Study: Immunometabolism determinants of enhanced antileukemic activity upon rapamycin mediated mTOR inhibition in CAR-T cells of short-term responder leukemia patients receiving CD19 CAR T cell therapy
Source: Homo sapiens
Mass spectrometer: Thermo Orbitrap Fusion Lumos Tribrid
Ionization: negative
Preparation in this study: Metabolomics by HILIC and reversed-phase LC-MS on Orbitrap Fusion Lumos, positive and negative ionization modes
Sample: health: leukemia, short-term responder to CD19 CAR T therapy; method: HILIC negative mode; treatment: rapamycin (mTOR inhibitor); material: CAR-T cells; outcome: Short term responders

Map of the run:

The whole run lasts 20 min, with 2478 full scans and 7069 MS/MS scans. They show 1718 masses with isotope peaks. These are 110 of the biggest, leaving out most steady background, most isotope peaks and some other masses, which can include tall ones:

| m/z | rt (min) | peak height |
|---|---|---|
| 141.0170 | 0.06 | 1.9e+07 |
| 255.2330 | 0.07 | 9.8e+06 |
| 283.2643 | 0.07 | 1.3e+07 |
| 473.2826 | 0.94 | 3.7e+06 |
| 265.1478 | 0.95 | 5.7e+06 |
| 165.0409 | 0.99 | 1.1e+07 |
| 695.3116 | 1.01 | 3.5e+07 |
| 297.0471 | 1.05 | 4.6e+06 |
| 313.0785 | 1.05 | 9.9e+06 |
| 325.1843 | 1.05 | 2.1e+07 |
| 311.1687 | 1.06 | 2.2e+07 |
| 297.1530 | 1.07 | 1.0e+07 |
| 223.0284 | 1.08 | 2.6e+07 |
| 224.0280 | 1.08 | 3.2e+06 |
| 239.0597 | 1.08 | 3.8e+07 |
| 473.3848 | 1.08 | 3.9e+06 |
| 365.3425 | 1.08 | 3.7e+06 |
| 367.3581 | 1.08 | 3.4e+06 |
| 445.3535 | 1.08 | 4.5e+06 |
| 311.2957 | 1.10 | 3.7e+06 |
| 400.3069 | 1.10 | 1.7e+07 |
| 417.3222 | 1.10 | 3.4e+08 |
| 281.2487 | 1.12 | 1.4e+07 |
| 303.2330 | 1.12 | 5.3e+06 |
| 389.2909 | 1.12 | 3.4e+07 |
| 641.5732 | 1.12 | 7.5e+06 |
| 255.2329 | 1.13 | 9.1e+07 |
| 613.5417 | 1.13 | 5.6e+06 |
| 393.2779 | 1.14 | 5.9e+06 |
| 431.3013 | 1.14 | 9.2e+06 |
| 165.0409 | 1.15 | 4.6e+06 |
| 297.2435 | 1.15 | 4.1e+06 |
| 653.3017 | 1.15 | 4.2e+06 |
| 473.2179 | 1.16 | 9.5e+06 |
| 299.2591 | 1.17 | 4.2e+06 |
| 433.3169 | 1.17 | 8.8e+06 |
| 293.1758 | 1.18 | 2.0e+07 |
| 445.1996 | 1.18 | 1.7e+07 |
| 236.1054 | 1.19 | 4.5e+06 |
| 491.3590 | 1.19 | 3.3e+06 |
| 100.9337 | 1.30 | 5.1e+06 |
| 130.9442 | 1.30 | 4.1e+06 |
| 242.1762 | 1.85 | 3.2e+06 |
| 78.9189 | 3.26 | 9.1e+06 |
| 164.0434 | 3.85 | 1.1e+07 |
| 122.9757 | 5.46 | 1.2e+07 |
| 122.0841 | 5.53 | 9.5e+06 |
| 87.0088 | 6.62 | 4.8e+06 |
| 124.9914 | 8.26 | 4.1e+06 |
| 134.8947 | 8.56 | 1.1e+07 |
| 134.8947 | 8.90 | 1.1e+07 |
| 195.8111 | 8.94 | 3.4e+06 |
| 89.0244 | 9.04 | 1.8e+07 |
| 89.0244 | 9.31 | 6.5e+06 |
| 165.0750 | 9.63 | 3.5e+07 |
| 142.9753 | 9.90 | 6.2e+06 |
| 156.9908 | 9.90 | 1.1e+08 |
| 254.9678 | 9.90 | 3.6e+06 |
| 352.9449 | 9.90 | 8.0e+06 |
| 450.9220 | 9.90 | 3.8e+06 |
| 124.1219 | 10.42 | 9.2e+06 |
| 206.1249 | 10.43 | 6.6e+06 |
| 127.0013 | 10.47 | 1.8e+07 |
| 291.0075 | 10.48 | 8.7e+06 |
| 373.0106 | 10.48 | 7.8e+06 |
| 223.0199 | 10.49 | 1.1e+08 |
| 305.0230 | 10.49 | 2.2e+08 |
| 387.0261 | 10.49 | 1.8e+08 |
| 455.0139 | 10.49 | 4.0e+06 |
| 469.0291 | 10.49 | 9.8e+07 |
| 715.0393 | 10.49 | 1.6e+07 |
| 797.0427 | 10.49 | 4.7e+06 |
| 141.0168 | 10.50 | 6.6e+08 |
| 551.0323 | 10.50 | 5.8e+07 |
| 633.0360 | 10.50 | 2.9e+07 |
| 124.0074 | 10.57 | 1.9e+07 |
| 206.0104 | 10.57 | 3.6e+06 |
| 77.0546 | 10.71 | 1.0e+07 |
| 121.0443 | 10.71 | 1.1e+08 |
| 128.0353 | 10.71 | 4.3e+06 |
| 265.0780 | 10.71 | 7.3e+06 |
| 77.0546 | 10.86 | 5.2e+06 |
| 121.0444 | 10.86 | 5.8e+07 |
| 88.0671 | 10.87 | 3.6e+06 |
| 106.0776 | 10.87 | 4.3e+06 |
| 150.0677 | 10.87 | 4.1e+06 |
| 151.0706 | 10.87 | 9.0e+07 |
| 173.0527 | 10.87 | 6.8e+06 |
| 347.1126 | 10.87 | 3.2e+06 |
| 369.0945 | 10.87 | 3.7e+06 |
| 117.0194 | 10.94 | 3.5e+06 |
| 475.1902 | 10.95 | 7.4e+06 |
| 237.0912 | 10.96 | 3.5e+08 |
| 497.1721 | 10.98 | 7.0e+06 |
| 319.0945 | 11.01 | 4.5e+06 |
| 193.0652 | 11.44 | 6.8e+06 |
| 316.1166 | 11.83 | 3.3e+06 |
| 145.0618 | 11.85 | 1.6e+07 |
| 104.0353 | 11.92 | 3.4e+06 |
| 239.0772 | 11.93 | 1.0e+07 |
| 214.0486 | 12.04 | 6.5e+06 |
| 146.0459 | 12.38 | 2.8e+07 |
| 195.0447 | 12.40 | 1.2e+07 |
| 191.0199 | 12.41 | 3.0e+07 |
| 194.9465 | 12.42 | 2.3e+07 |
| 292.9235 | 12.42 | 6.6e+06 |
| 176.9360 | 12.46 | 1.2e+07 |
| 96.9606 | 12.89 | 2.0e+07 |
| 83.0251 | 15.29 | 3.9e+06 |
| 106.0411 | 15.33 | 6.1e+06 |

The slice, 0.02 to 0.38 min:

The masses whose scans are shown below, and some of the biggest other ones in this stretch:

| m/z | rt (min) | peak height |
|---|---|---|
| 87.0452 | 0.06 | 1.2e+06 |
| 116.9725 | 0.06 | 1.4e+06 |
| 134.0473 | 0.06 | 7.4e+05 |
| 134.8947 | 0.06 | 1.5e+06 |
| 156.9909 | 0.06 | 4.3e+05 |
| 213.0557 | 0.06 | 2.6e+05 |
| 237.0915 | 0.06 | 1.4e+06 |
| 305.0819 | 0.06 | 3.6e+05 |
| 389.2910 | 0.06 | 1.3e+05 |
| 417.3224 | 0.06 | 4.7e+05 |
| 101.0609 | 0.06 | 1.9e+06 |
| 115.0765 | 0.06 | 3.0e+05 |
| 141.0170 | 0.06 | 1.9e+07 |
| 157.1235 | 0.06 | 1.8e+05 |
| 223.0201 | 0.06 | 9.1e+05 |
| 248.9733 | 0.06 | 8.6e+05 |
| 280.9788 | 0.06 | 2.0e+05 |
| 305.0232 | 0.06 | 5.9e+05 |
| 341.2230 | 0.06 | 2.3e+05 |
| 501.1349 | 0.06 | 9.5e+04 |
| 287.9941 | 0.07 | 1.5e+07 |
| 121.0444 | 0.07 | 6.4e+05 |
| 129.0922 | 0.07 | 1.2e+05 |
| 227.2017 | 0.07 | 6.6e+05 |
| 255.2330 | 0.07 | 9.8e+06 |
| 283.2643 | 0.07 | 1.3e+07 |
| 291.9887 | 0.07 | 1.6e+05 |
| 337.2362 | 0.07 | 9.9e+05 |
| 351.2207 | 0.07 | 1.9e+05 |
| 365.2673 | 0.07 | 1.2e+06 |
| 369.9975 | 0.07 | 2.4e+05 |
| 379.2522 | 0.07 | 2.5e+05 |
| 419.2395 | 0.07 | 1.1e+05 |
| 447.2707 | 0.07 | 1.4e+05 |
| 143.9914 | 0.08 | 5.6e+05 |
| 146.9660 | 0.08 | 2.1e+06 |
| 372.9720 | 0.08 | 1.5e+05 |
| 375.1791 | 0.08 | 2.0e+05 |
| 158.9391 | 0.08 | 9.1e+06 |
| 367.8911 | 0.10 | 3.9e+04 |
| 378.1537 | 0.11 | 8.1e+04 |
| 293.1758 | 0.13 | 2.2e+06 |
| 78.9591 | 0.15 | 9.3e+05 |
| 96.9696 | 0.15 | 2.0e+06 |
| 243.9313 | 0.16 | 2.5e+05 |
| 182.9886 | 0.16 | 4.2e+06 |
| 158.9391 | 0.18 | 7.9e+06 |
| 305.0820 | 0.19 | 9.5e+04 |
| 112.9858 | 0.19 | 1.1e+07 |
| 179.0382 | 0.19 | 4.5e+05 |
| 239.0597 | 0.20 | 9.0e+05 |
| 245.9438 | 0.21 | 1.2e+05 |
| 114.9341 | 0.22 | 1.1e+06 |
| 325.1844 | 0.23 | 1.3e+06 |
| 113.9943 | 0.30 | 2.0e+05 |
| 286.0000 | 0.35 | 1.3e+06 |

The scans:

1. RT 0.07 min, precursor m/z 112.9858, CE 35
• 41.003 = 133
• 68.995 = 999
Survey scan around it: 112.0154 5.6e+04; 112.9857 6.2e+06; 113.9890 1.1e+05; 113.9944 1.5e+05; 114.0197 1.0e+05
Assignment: Likely Trifluoroacetic acid, O=C(O)C(F)(F)F (C2HF3O2, [M-H]-). Class: Carboxylic acids and derivatives. This scan alone may not settle the call.
Chance of each structure for C2HF3O2 [M-H]-: Trifluoroacetic acid, O=C(O)C(F)(F)F 0.78; none of these 0.22
Assigned peaks: m/z 68.995 CF3- (CO2 lost)

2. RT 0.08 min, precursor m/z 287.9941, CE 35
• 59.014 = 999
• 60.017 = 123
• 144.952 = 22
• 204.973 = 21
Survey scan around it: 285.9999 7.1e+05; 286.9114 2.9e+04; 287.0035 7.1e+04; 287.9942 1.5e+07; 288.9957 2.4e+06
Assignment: Tentative formulas, best first: C8H8N3O5P2-, score 0.08. Small ions: 59.014 C2H3O2-.

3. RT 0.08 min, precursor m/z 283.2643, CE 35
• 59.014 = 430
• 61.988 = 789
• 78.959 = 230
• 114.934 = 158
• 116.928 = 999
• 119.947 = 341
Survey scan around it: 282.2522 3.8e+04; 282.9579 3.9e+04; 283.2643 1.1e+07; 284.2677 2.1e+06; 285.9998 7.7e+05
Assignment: Ion formula C18H35O2-; adduct and structure open. This scan alone may not settle the call. Some main peaks are unassigned, so the spectrum may be mixed.

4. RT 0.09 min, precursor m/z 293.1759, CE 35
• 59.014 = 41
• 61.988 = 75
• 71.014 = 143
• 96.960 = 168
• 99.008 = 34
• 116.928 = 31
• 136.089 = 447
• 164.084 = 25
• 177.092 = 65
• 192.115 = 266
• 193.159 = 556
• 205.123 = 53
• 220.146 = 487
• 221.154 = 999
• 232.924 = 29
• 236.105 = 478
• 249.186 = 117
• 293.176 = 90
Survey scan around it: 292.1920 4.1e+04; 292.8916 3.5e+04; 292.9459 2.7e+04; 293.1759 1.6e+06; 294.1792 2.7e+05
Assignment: [M-H]- of C17H26O4; probably CC(C)(C)C1=CC(O)(CCC(=O)O)C=C(C(C)(C)C)C1=O or a near isomer. Class: Prenol lipids.
Chance of each structure for C17H26O4 [M-H]-: CC(C)(C)C1=CC(O)(CCC(=O)O)C=C(C(C)(C)C)C1=O 0.45; none of these 0.55
Assigned peaks: m/z 59.014 C2H3O2-; m/z 71.014 C3H3O2-; m/z 136.089 C9H12O-•; m/z 177.092 C11H13O2-; m/z 192.115 C12H16O2-•; m/z 193.159 C13H21O-; m/z 205.123 C13H17O2- (C4H8O2 lost); m/z 220.146 C14H20O2-•; m/z 221.154 C14H21O2- (C3H4O2 lost); m/z 236.105 C13H16O4-•; m/z 249.186 C16H25O2- (CO2 lost); m/z 293.176 precursor

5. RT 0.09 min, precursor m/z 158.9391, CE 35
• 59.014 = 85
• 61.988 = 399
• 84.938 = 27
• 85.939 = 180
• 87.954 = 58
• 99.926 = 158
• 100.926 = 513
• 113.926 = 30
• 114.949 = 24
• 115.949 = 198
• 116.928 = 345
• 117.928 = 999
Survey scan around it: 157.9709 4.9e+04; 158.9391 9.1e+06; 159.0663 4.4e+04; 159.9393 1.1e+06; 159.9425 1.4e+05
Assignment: Likely inorganic or metal-containing ion.

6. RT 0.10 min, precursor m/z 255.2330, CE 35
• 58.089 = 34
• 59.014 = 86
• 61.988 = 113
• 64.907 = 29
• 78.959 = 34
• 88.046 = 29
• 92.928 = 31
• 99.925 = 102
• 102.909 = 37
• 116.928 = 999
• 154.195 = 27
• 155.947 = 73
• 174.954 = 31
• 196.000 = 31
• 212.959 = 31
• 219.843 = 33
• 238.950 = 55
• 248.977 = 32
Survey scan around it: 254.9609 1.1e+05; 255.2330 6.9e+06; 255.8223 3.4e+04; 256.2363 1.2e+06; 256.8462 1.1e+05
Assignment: Best ion formula, uncertain: C16H31O2-. Some main peaks are unassigned, so the spectrum may be mixed.

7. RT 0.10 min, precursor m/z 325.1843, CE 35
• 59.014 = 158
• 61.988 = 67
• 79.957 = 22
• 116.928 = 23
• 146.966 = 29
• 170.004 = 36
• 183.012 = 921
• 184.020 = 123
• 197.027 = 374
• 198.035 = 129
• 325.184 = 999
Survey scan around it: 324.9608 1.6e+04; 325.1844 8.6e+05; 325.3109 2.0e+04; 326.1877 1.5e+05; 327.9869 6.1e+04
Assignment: Tentatively 4-dodecan-6-ylbenzenesulfonic acid, CCCCCCC(CCCCC)c1ccc(S(=O)(=O)O)cc1 or a related isomer (C18H30O3S, [M-H]-). Class: Benzene and substituted derivatives.
Assigned peaks: m/z 59.014 C2H3O2-; m/z 183.012 C8H7O3S-; m/z 184.020 C8H8O3S-•; m/z 197.027 C9H9O3S-; m/z 198.035 C9H10O3S-•; m/z 325.184 precursor

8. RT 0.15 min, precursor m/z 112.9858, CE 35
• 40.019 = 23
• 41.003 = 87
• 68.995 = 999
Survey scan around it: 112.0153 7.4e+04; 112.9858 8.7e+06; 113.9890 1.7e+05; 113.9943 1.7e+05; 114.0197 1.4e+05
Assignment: Tentatively Trifluoroacetic acid, O=C(O)C(F)(F)F or a related isomer (C2HF3O2, [M-H]-). Class: Carboxylic acids and derivatives.
Chance of each structure for C2HF3O2 [M-H]-: Trifluoroacetic acid, O=C(O)C(F)(F)F 0.49; none of these 0.51
Assigned peaks: m/z 68.995 CF3- (CO2 lost)

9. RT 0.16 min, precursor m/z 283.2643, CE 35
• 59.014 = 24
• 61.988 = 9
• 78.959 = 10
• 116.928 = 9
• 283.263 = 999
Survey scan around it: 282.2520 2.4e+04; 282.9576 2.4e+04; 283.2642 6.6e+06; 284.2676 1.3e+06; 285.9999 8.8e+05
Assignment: Ion formula C18H35O2-; adduct and structure open.

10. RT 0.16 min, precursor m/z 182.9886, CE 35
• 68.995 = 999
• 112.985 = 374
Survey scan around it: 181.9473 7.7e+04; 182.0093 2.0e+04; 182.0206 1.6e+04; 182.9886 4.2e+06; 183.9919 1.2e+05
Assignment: Ion formula C3HF6O2-; adduct and structure open. This scan alone may not settle the call.
Assigned peaks: m/z 68.995 CF3-; m/z 112.985 C2F3O2- (CHF3 lost)

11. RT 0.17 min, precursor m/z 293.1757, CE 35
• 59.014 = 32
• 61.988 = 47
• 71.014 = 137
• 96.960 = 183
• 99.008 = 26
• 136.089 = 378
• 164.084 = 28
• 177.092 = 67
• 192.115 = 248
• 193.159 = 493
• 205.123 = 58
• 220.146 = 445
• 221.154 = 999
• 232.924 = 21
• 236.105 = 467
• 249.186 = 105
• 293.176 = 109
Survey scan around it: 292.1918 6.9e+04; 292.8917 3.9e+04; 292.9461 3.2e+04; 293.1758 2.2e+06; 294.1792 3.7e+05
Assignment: [M-H]- of C17H26O4; probably CC(C)(C)C1=CC(O)(CCC(=O)O)C=C(C(C)(C)C)C1=O or a near isomer.
Chance of each structure for C17H26O4 [M-H]-: CC(C)(C)C1=CC(O)(CCC(=O)O)C=C(C(C)(C)C)C1=O 0.45; none of these 0.55
Assigned peaks: m/z 71.014 C3H3O2-; m/z 136.089 C9H12O-•; m/z 177.092 C11H13O2-; m/z 192.115 C12H16O2-•; m/z 193.159 C13H21O-; m/z 205.123 C13H17O2- (C4H8O2 lost); m/z 220.146 C14H20O2-•; m/z 221.154 C14H21O2- (C3H4O2 lost); m/z 236.105 C13H16O4-•; m/z 249.186 C16H25O2- (CO2 lost); m/z 293.176 precursor

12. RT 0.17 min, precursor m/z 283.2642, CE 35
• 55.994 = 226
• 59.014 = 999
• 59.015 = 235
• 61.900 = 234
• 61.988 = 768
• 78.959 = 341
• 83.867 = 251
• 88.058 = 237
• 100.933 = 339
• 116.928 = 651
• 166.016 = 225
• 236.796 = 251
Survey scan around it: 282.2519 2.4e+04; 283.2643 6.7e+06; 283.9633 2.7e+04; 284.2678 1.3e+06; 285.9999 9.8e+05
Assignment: Ion formula C18H35O2-; adduct and structure open. Some main peaks are unassigned, so the spectrum may be mixed.

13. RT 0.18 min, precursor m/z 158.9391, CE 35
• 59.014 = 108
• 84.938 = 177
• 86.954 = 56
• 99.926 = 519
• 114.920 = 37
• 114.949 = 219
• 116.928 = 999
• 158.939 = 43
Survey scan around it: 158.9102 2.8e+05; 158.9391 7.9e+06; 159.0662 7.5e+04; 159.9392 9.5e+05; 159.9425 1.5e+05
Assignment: Likely inorganic or metal-containing ion.

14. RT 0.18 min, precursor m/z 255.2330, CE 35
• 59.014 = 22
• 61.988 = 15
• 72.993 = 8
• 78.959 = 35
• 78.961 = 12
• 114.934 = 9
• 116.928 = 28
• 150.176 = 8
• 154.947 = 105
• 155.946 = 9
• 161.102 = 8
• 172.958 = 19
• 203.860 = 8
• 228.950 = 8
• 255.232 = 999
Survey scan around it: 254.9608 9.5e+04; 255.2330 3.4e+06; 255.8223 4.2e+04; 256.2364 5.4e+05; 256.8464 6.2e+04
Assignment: Best ion formula, uncertain: C16H31O2-.

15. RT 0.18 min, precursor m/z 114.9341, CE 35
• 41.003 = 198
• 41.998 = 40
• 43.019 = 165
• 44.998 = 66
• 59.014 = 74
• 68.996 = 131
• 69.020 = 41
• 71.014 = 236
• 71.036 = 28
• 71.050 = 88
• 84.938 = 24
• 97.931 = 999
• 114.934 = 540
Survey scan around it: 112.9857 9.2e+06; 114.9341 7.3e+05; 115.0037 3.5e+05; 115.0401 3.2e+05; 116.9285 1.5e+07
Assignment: Unknown. The spectrum may be mixed.

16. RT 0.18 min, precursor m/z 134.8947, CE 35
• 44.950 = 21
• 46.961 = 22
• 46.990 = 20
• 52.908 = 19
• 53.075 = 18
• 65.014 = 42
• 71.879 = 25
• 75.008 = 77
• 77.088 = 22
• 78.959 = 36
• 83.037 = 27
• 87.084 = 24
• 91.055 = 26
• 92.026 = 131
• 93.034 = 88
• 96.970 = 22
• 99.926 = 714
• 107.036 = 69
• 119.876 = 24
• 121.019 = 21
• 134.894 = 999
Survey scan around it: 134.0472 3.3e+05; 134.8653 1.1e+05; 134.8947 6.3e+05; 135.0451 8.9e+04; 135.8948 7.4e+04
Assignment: Unassigned.

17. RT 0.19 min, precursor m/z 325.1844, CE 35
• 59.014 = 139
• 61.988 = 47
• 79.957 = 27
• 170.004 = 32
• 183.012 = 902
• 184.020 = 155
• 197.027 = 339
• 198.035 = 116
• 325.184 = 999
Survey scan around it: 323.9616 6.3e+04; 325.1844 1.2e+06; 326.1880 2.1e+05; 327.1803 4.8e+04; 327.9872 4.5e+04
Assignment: Tentatively 4-dodecan-6-ylbenzenesulfonic acid, CCCCCCC(CCCCC)c1ccc(S(=O)(=O)O)cc1 or a related isomer (C18H30O3S, [M-H]-).
Assigned peaks: m/z 59.014 C2H3O2-; m/z 183.012 C8H7O3S-; m/z 184.020 C8H8O3S-•; m/z 197.027 C9H9O3S-; m/z 198.035 C9H10O3S-•; m/z 325.184 precursor

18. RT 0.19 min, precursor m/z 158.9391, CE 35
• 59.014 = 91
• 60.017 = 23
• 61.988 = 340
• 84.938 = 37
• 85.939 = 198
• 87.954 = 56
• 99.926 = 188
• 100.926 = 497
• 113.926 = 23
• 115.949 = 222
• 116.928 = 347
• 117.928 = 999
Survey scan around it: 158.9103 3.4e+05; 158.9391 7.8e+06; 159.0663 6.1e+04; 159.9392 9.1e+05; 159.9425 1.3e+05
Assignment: Likely inorganic or metal-containing ion.

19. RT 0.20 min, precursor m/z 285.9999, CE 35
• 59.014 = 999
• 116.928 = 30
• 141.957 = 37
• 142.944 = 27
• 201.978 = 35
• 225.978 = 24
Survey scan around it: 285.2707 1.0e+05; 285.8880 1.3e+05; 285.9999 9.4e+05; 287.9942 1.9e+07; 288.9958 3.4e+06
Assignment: Tentative formulas, best first: C6H10ClN3O6P-, score 0.18. Small ions: 59.014 C2H3O2-.

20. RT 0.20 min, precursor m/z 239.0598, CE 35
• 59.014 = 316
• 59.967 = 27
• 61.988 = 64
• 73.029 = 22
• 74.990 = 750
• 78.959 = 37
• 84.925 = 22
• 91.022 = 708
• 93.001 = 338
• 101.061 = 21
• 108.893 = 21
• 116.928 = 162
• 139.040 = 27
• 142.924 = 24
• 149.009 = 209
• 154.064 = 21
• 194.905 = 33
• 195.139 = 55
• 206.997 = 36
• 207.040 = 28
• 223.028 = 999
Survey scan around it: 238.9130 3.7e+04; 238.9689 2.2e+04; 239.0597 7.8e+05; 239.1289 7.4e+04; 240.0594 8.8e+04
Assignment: Tentative formulas, best first: C8H15O6S-, score 0.77. Top candidate: [M-H]- of C8H16O6S. Assuming C8H15O6S-: peaks explained: 223.028 C7H11O6S-, 149.009 C4H5O6-, 93.001 C2H5O2S-, 91.022 C3H7OS-, 74.990 C2H3OS-, 59.014 C2H3O2-. Losses from the precursor: C6H10O4 to 93.001.

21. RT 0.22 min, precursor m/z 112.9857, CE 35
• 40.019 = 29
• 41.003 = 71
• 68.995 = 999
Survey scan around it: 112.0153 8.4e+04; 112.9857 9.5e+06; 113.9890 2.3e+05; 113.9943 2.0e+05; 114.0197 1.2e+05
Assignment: Tentatively Trifluoroacetic acid, O=C(O)C(F)(F)F or a related isomer (C2HF3O2, [M-H]-). Class: Carboxylic acids and derivatives.
Chance of each structure for C2HF3O2 [M-H]-: Trifluoroacetic acid, O=C(O)C(F)(F)F 0.49; none of these 0.51
Assigned peaks: m/z 68.995 CF3- (CO2 lost)

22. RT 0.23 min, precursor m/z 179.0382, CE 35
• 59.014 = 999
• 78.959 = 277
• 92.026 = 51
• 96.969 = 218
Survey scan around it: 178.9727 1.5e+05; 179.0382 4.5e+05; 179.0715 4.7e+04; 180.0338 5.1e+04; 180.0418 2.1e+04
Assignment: Best ion formula, uncertain: C6H11O4S-.
Assigned peaks: m/z 59.014 C2H3O2-

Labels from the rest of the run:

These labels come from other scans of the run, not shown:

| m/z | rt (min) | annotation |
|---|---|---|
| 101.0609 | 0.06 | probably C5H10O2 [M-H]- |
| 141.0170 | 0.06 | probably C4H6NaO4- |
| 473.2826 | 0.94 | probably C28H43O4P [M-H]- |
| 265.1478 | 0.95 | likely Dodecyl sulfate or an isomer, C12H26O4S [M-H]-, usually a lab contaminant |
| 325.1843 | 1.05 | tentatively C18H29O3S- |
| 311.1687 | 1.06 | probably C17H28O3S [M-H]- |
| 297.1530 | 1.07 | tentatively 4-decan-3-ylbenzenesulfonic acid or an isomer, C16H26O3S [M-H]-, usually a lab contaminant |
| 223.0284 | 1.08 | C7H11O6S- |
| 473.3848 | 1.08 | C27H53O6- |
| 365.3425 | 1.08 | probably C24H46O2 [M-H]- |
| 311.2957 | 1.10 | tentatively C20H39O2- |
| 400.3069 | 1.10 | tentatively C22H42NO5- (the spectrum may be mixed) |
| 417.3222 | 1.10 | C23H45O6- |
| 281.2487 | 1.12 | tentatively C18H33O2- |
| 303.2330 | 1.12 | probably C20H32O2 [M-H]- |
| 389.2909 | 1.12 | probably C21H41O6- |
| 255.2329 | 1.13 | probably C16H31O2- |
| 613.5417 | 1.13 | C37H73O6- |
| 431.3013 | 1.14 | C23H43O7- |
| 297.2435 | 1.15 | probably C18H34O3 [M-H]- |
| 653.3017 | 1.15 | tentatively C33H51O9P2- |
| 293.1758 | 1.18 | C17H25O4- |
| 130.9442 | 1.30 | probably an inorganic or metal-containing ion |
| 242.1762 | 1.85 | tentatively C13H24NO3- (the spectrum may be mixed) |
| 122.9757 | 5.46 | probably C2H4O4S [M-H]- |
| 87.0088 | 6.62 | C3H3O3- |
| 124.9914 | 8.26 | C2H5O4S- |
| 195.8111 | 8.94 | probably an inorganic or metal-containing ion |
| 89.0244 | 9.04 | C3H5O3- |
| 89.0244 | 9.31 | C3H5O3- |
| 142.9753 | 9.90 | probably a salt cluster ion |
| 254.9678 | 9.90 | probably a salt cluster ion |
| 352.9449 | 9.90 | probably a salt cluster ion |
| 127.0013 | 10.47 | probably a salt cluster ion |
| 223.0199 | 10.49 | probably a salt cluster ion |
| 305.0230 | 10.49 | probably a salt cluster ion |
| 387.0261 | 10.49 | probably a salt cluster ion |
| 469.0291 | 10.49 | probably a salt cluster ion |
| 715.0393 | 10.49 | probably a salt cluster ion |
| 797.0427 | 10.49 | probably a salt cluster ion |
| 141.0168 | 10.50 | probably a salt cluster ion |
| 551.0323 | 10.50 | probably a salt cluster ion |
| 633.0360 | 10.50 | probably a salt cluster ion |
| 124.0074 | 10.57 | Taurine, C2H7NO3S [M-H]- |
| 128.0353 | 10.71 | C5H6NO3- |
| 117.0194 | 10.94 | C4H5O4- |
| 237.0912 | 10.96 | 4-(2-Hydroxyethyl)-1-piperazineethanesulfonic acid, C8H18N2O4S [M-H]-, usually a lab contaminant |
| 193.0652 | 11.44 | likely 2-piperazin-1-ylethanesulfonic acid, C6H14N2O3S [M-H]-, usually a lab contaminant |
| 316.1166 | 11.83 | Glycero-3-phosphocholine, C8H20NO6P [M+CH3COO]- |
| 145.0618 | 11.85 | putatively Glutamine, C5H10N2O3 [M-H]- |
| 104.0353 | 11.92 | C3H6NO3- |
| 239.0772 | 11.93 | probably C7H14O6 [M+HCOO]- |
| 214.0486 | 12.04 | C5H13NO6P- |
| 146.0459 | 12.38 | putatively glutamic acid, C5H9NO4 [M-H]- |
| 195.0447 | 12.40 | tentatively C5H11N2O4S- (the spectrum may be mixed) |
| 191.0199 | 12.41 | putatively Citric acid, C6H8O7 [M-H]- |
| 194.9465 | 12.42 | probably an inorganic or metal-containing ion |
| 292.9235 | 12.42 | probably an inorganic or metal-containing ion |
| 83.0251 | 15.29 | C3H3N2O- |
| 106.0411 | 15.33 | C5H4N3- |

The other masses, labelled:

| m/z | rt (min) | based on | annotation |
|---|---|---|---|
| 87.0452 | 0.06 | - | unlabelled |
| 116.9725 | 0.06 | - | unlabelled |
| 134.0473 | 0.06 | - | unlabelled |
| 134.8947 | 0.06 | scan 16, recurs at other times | unlabelled (perhaps background, or a peak's tail) |
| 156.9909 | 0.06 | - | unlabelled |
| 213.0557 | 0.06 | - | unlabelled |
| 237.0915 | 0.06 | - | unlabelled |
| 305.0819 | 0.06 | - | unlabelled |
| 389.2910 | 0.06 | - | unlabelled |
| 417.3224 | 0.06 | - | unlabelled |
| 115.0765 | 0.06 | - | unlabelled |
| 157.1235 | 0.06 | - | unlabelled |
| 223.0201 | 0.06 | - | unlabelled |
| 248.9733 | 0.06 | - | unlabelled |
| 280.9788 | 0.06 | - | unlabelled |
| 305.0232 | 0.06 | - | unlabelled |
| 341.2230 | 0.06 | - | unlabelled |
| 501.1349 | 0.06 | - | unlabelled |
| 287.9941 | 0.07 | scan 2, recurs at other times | unlabelled (perhaps background, or a peak's tail) |
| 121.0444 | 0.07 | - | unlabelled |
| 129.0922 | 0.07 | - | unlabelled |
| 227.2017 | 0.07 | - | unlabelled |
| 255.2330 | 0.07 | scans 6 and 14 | tentatively C16H31O2- (the spectrum may be mixed) |
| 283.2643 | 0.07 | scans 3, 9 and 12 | probably C18H35O2- (the spectrum may be mixed) |
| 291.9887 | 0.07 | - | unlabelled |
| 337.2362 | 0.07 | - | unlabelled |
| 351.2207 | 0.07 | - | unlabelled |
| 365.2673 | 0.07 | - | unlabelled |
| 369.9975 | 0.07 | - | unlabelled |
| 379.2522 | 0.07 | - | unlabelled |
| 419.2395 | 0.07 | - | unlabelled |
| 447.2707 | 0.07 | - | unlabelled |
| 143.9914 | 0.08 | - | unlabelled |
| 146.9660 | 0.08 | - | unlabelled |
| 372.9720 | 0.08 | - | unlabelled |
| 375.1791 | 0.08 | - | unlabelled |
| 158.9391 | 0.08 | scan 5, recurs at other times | probably an inorganic or metal-containing ion (perhaps background, or a peak's tail) |
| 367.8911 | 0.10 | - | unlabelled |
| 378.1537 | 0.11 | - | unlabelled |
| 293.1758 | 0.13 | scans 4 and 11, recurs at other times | likely CC(C)(C)C1=CC(O)(CCC(=O)O)C=C(C(C)(C)C)C1=O or an isomer, C17H26O4 [M-H]-, usually a lab contaminant (perhaps background, or a peak's tail) |
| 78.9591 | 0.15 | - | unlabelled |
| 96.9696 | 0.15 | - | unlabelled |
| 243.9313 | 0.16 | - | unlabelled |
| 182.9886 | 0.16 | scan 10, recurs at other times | probably C3HF6O2- (perhaps background, or a peak's tail) |
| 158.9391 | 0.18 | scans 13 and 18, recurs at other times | probably an inorganic or metal-containing ion (perhaps background, or a peak's tail) |
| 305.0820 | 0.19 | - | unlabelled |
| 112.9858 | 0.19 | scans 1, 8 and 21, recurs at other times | likely Trifluoroacetic acid, C2HF3O2 [M-H]-, usually a lab contaminant (perhaps background, or a peak's tail) |
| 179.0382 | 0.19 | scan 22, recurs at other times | tentatively C6H11O4S- (perhaps background, or a peak's tail) |
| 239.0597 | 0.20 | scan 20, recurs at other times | unlabelled (perhaps background, or a peak's tail) |
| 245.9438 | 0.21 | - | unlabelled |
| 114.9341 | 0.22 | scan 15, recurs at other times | unlabelled (perhaps background, or a peak's tail) |
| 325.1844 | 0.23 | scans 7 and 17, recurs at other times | tentatively 4-dodecan-6-ylbenzenesulfonic acid or an isomer, C18H30O3S [M-H]-, usually a lab contaminant (perhaps background, or a peak's tail) |
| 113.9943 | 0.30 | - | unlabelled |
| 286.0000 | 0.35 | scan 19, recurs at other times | unlabelled (perhaps background, or a peak's tail) |
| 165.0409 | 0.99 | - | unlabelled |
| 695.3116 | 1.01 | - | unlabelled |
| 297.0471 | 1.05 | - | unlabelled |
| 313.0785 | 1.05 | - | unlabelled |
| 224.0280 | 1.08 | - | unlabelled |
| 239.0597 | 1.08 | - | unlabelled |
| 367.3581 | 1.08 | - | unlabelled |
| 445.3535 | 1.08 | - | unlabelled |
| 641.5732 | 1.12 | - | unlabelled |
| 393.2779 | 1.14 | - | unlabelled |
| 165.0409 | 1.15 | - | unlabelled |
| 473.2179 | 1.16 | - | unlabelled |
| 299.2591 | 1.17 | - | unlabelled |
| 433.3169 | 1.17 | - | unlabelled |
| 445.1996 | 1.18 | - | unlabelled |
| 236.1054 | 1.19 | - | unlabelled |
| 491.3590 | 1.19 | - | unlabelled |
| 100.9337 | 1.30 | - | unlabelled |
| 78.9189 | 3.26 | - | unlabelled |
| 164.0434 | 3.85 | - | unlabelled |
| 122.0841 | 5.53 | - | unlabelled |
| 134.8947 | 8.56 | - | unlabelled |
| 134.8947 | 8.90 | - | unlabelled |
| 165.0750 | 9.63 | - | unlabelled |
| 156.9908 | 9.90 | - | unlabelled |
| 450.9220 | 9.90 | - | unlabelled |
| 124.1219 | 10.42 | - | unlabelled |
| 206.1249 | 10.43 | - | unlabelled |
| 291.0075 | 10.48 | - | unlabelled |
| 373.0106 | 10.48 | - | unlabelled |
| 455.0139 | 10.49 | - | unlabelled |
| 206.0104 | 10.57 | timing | probably [M-H+CH3COONa]- of the molecule that gives 124.0074 (Taurine) |
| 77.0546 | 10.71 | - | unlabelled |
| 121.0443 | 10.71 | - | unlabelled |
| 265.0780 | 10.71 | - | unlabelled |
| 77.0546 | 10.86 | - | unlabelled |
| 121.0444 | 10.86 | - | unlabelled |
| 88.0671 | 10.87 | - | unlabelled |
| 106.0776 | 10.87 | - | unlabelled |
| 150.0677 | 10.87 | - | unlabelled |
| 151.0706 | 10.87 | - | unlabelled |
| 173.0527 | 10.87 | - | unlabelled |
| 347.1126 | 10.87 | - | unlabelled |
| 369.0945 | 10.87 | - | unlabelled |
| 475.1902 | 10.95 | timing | probably [2M-H]- of the molecule that gives 237.0912 (C8H18N2O4S), usually a lab contaminant |
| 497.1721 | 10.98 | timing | probably [2M+Na-2H]- of the molecule that gives 237.0912 (C8H18N2O4S), usually a lab contaminant |
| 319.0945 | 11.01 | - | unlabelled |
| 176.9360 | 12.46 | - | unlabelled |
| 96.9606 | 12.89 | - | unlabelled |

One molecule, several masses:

- At 10.57 min, 2 masses probably come from one molecule, Taurine (C2H7NO3S): 124.0074 [M-H]- and 206.0104 [M-H+CH3COONa]-.
- At 10.96 min, 3 masses probably come from one molecule, 4-(2-Hydroxyethyl)-1-piperazineethanesulfonic acid (C8H18N2O4S), usually a lab contaminant: 237.0912 [M-H]-, 475.1902 [2M-H]- and 497.1721 [2M+Na-2H]-.